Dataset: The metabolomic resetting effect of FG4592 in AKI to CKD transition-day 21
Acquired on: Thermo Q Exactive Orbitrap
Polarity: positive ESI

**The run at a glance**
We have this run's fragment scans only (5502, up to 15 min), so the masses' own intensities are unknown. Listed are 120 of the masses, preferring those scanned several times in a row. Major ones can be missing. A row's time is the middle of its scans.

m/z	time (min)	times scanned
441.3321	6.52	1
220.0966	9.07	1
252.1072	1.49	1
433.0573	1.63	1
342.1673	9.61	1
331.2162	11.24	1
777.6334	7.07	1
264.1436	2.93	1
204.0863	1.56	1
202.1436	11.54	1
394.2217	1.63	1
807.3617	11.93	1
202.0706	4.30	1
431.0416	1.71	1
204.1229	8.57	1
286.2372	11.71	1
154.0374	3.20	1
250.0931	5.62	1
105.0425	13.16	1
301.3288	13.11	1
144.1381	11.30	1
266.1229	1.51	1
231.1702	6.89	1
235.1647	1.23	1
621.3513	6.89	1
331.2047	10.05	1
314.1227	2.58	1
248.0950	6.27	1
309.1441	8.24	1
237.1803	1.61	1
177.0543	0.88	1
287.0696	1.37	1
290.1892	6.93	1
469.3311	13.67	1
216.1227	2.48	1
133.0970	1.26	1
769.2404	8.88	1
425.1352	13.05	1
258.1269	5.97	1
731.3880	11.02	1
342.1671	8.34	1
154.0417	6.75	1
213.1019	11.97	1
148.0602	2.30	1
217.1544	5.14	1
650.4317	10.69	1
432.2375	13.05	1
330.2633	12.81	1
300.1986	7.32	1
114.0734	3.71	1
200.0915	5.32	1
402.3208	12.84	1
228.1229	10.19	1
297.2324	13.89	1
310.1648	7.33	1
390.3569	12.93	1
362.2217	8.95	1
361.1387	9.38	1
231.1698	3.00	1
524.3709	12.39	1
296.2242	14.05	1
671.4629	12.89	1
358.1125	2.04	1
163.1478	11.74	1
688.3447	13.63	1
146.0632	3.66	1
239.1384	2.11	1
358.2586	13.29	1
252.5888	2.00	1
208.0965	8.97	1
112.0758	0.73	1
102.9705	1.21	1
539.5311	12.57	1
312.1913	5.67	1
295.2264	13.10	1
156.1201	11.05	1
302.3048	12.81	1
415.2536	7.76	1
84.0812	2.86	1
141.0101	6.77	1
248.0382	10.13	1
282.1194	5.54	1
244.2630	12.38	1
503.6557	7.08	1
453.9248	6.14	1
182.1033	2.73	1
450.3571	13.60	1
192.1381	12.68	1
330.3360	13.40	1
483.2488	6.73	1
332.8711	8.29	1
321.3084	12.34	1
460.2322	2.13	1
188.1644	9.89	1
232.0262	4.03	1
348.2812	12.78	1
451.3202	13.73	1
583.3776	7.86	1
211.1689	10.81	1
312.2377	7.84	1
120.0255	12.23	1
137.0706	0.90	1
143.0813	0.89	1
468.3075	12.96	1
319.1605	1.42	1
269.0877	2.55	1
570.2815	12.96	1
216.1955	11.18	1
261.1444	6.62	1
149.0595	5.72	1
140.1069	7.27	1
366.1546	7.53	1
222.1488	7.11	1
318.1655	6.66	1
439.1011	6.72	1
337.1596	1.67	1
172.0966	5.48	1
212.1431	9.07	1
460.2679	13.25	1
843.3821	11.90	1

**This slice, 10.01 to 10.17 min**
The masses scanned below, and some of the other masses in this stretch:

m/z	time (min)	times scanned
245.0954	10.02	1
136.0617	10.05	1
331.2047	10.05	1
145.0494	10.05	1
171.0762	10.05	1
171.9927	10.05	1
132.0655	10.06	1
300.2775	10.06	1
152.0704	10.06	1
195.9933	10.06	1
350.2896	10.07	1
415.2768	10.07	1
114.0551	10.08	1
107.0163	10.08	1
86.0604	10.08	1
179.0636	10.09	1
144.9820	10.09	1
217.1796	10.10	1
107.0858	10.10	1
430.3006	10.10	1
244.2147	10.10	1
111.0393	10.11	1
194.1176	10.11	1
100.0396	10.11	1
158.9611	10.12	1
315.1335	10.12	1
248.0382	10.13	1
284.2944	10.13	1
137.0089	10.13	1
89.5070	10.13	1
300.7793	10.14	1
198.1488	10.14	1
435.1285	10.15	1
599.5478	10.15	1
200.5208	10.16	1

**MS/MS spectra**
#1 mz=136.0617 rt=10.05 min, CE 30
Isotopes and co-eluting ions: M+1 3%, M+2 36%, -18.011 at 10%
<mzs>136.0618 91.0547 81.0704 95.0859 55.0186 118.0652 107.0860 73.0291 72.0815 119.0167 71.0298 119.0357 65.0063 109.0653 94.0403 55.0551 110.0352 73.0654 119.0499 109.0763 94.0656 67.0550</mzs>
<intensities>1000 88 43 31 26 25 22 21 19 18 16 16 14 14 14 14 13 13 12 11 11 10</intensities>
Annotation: Best ion formula, uncertain: C5H6N5+.

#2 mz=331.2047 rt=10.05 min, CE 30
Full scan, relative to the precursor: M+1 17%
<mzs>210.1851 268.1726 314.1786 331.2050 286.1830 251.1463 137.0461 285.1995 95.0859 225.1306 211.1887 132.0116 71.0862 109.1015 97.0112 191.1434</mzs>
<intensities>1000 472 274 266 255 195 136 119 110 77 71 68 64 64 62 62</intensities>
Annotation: Composition C16H31N2O3S+; not identified further.
Peak formulas, by exact mass: 71.0862 C5H11+; 95.0859 C7H11+; 97.0112 C5H5S+; 109.1015 C8H13+; 132.0116 C4H6NO2S+; 191.1434 C13H19O+; 210.1851 C13H24NO+; 225.1306 C13H21OS+; 251.1463 C15H23OS+; 268.1726 C15H26NOS+ (loss of CH5NO2); 285.1995 C15H29N2OS+ (loss of CH2O2); 286.1830 C15H28NO2S+ (loss of CH3NO); 314.1786 C16H28NO3S+ (loss of NH3); 331.2050 C16H31N2O3S+ (precursor)

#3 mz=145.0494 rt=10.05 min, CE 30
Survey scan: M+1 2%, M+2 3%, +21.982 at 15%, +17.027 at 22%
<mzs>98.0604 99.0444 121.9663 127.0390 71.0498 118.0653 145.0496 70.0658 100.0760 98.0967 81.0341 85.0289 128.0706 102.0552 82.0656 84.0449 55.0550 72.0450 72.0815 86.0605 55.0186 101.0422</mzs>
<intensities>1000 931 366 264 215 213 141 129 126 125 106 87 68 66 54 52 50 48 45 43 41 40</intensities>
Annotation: Precursor loses H2O to 127.0390, CH2O2 to 99.0444, CH2O2 + H2O to 81.0341, C2H2O3 to 71.0498. By mass alone: 127.0390 C6H7O3+, 99.0444 C5H7O2+, 85.0289 C4H5O2+, 84.0449 C4H6NO+, 82.0656 C5H8N+, 81.0341 C5H5O+, 71.0498 C4H7O+.

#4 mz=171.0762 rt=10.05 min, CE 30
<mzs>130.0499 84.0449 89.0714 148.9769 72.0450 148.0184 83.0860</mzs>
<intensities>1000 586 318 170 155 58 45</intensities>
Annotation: Tentatively Aceglutamide, CC(=O)NC(CCC(N)=O)C(=O)O (C7H12N2O4, [M+H-H2O]+). The spectrum may be mixed.
Peak formulas, by exact mass: 72.0450 C3H6NO+ (loss of C4H5NO2); 83.0860 C6H11+ (loss of CN2O3); 84.0449 C4H6NO+ (loss of C3H5NO2); 89.0714 C3H9N2O+ (loss of C4H2O2); 130.0499 C5H8NO3+ (loss of C2H3N)
Possible structures for C7H12N2O4 [M+H-H2O]+ (probability): Aceglutamide, CC(=O)NC(CCC(N)=O)C(=O)O (0.55); none of these (0.45)

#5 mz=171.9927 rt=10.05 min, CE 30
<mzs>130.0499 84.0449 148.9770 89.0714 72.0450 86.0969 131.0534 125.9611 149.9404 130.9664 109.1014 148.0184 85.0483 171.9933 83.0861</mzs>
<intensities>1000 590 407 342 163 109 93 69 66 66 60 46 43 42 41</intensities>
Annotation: Not annotated. The spectrum may be mixed.

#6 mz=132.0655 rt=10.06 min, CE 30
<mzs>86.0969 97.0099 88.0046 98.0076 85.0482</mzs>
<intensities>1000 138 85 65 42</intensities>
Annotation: Best ion formula, uncertain: C5H10NO3+. Much of the strong signal is not assigned to this ion. The spectrum may be mixed.

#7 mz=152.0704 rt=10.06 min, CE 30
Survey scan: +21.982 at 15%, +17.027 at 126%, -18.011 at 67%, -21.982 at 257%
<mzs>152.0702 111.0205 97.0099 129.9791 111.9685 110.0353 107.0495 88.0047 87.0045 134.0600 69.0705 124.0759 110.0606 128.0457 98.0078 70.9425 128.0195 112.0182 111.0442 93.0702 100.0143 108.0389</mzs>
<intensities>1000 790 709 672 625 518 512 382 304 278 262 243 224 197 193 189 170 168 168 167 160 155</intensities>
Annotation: Likely formula C8H9NO2 ([M+H]+, ion C8H10NO2+).

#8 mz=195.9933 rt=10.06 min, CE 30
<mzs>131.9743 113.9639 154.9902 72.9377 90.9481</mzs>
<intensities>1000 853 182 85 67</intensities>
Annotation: Likely inorganic or metal-containing ion. The spectrum may be mixed.

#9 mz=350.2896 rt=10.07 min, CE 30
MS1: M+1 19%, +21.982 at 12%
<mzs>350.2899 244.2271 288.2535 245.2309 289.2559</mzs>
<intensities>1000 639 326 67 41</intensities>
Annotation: Composition C18H40NO5+; not identified further.
Peak formulas, by exact mass: 244.2271 C14H30NO2+; 288.2535 C16H34NO3+ (loss of C2H6O2); 350.2899 C18H40NO5+ (precursor)

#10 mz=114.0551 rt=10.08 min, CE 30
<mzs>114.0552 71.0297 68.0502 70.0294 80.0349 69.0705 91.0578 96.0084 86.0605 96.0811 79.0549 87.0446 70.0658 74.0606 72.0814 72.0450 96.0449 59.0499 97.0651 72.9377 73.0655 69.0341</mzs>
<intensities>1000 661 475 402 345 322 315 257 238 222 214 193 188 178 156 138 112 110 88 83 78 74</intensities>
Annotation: Likely formula C5H7NO2 ([M+H]+, ion C5H8NO2+). The spectrum may be mixed.

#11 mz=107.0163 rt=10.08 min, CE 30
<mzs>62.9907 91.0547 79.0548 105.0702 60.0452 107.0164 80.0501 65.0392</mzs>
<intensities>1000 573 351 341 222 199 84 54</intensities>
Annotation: Not annotated. The spectrum may be mixed.

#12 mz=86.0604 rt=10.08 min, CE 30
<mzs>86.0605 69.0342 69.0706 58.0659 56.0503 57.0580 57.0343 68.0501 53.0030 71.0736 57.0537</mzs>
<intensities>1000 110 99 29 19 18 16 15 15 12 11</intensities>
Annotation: Likely formula C4H7NO ([M+H]+, ion C4H8NO+).
Peak formulas, by exact mass: 56.0503 C3H6N+ (loss of CH2O); 57.0343 C3H5O+ (loss of CH3N); 58.0659 C3H8N+ (loss of CO); 68.0501 C4H6N+ (loss of H2O); 69.0342 C4H5O+ (loss of NH3); 86.0605 C4H8NO+ (precursor)
Possible structures (probability): 2-Pyrrolidinone, OC1=NCCC1 as [M+H]+ (0.12); gamma-Aminobutyric acid, NCCCC(=O)O as [M+H-H2O]+ (0.04); none of these (0.84)

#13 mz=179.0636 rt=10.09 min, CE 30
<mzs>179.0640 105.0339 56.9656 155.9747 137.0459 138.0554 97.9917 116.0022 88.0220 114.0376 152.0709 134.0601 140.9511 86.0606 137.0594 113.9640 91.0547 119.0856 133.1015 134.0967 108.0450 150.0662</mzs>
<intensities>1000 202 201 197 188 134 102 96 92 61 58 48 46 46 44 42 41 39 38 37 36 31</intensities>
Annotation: By mass alone: 119.0856 C9H11+, 91.0547 C7H7+. Commonly read as 91.0547 (benzyl or tropylium), though other structures fit. The spectrum may be mixed.

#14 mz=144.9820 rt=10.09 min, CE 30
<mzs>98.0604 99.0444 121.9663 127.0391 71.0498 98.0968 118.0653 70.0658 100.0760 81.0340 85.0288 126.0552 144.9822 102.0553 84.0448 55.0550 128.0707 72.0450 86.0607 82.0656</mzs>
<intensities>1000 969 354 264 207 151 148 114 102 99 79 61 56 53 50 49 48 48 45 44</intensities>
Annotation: Not annotated. The spectrum may be mixed.

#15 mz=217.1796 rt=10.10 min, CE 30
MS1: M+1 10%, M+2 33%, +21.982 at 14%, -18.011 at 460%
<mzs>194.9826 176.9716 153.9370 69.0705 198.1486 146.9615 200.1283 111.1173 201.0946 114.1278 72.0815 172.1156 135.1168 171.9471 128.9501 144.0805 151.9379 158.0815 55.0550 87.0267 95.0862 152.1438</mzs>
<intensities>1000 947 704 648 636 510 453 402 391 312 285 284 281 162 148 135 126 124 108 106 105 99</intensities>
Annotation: Likely formula C12H24O3 ([M+H]+, ion C12H25O3+). Much of the strong signal is not assigned to this ion.

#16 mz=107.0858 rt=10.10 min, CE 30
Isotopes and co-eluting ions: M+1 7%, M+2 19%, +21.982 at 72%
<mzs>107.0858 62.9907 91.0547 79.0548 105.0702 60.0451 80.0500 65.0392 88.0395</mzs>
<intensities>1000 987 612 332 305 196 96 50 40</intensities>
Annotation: Composition C8H11+; not identified further.

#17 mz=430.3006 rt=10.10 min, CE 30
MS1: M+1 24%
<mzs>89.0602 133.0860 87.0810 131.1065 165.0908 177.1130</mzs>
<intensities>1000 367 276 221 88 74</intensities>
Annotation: Tentatively CCCOCCOCCOCCOCCOCCOCCOCCOCCO (C19H40O9, [M+NH4]+). Likely class: Organooxygen compounds.
Peak formulas, by exact mass: 87.0810 C5H11O+; 89.0602 C4H9O2+; 131.1065 C7H15O2+; 133.0860 C6H13O3+; 165.0908 C10H13O2+; 177.1130 C8H17O4+
Possible structures for C19H40O9 [M+NH4]+ (probability): CCCOCCOCCOCCOCCOCCOCCOCCOCCO (0.54); CC(C)OCCOCCOCCOCCOCCOCCOCCOCCO (0.07); none of these (0.39)

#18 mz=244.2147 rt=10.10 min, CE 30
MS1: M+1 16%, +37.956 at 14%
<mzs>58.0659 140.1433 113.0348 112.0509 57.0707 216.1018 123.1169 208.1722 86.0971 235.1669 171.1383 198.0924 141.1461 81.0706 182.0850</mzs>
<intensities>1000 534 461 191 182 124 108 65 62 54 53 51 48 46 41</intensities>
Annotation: By mass alone: 171.1383 C10H19O2+.

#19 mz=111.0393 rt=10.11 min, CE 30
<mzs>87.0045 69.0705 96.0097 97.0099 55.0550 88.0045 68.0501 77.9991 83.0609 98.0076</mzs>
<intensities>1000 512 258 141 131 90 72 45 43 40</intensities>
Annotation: No confident match or formula. The spectrum may be mixed.

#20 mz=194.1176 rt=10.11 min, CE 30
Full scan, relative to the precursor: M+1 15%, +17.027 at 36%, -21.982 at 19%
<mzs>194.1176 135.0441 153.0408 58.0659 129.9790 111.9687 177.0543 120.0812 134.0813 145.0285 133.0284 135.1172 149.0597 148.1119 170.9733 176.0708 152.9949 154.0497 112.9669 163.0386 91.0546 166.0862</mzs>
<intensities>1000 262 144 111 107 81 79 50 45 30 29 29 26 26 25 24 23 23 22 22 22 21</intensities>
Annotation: Composition C11H16NO2+; not identified further.

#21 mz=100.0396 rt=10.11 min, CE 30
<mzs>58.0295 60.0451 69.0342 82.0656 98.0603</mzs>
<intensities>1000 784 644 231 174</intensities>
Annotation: Likely formula C4H5NO2 ([M+H]+, ion C4H6NO2+). The spectrum may be mixed.
Peak formulas, by exact mass: 58.0295 C2H4NO+ (loss of C2H2O)

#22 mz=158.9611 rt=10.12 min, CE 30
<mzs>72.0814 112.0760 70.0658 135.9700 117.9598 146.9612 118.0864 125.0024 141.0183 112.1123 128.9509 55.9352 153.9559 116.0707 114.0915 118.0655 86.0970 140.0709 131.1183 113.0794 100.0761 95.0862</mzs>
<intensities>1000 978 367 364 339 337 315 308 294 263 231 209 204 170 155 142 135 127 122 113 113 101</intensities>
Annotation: Precursor loses CH2O to 128.9509.

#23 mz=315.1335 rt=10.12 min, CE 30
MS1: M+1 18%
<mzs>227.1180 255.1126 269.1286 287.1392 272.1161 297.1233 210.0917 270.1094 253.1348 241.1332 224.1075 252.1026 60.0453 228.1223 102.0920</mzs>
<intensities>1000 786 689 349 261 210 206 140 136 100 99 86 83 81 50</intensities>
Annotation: Likely formula C17H18N2O4 ([M+H]+, ion C17H19N2O4+).
Peak formulas, by exact mass: 60.0453 C2H6NO+; 102.0920 C5H12NO+; 210.0917 C14H12NO+; 224.1075 C15H14NO+ (loss of C2H5NO3); 227.1180 C14H15N2O+ (loss of C3H4O3); 241.1332 C15H17N2O+ (loss of C2H2O3); 252.1026 C16H14NO2+ (loss of CH5NO2); 253.1348 C16H17N2O+ (loss of CH2O3); 255.1126 C15H15N2O2+ (loss of C2H4O2); 269.1286 C16H17N2O2+ (loss of CH2O2); 272.1161 C15H16N2O3+•; 287.1392 C16H19N2O3+ (loss of CO); 297.1233 C17H17N2O3+ (loss of H2O)
Possible structures for C17H18N2O4 [M+H]+ (probability): C=CC1=C(C)C(=O)NC1=Cc1[nH]c(C=O)c(CCC(=O)O)c1C (0.18); C=CC1=C(C)C(=Cc2[nH]c(C=O)c(CCC(=O)O)c2C)NC1=O (0.09); none of these (0.73)

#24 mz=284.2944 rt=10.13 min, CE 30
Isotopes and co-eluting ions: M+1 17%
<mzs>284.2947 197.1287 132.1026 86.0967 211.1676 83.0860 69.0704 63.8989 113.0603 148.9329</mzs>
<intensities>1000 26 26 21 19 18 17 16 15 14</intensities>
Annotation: Composition C18H38NO+; not identified further.

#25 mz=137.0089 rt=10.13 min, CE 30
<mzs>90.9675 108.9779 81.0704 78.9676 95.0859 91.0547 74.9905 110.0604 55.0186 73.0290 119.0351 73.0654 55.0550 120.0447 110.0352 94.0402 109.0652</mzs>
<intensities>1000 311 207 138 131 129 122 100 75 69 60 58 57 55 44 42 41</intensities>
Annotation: Precursor loses C2H4 to 108.9779, C2H6O to 90.9675. Ranked ion formulas (unconfirmed): C4H9OS2+, score 0.42. The spectrum may be mixed.

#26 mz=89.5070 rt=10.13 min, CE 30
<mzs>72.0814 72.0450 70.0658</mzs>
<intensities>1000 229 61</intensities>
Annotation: No annotation. The spectrum may be mixed.

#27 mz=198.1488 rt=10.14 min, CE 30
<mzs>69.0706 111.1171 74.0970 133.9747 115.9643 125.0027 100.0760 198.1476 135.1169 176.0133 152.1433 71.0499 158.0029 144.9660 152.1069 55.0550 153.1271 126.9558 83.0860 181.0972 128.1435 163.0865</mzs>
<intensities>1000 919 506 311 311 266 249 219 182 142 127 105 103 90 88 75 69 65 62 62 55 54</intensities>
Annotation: Best ion formula, uncertain: C11H20NO2+. The spectrum may be mixed.
Peak formulas, by exact mass: 55.0550 C4H7+; 69.0706 C5H9+; 71.0499 C4H7O+; 74.0970 C4H12N+; 83.0860 C6H11+; 100.0760 C5H10NO+ (loss of C6H10O); 111.1171 C8H15+ (loss of C3H5NO2); 128.1435 C8H18N+ (loss of C3H2O2); 135.1169 C10H15+ (loss of CH5NO2); 152.1069 C9H14NO+ (loss of C2H6O); 152.1433 C10H18N+ (loss of CH2O2); 153.1271 C10H17O+ (loss of CH3NO); 198.1476 C11H20NO2+ (precursor)

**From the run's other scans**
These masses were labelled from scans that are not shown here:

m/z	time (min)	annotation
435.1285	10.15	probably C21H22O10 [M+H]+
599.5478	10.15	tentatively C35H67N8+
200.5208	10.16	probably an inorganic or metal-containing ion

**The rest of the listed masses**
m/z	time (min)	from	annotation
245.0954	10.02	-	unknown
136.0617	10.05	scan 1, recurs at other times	tentatively C5H6N5+ (perhaps background, or a peak's tail)
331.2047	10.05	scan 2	C16H31N2O3S+
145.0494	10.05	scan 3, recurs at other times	unknown (perhaps background, or a peak's tail)
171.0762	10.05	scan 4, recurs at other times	tentatively Aceglutamide, C7H12N2O4 [M+H-H2O]+ (the spectrum may be mixed) (perhaps background, or a peak's tail)
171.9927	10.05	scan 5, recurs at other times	unknown (perhaps background, or a peak's tail)
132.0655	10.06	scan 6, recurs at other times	tentatively C5H10NO3+ (the spectrum may be mixed) (perhaps background, or a peak's tail)
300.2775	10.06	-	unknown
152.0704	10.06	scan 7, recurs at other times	probably C8H9NO2 [M+H]+ (perhaps background, or a peak's tail)
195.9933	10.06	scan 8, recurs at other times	probably an inorganic or metal-containing ion (perhaps background, or a peak's tail)
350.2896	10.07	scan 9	C18H40NO5+, in a PEG-type series, so probably a contaminant
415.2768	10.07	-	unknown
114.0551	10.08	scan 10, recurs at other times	probably C5H7NO2 [M+H]+ (the spectrum may be mixed) (perhaps background, or a peak's tail)
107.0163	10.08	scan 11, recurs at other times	unknown (perhaps background, or a peak's tail)
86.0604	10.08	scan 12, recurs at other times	probably C4H7NO [M+H]+ (perhaps background, or a peak's tail)
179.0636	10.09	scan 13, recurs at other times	unknown (perhaps background, or a peak's tail)
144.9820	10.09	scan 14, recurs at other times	unknown (perhaps background, or a peak's tail)
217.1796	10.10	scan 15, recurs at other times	probably C12H24O3 [M+H]+ (the spectrum may be mixed) (perhaps background, or a peak's tail)
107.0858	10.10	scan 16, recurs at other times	probably C8H11+ (perhaps background, or a peak's tail)
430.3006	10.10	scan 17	tentatively CCCOCCOCCOCCOCCOCCOCCOCCOCCO, C19H40O9 [M+NH4]+, usually a lab contaminant
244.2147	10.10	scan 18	unknown
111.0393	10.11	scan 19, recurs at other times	unknown (perhaps background, or a peak's tail)
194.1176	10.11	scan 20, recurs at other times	probably C11H16NO2+ (perhaps background, or a peak's tail)
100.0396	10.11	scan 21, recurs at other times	probably C4H5NO2 [M+H]+ (the spectrum may be mixed) (perhaps background, or a peak's tail)
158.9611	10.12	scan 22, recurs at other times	unknown (perhaps background, or a peak's tail)
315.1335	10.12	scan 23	probably C17H18N2O4 [M+H]+
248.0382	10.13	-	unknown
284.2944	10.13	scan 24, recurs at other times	probably C18H38NO+ (perhaps background, or a peak's tail)
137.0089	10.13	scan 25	unknown
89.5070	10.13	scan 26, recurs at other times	unknown (perhaps background, or a peak's tail)
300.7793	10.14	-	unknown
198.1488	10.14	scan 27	tentatively C11H20NO2+ (the spectrum may be mixed)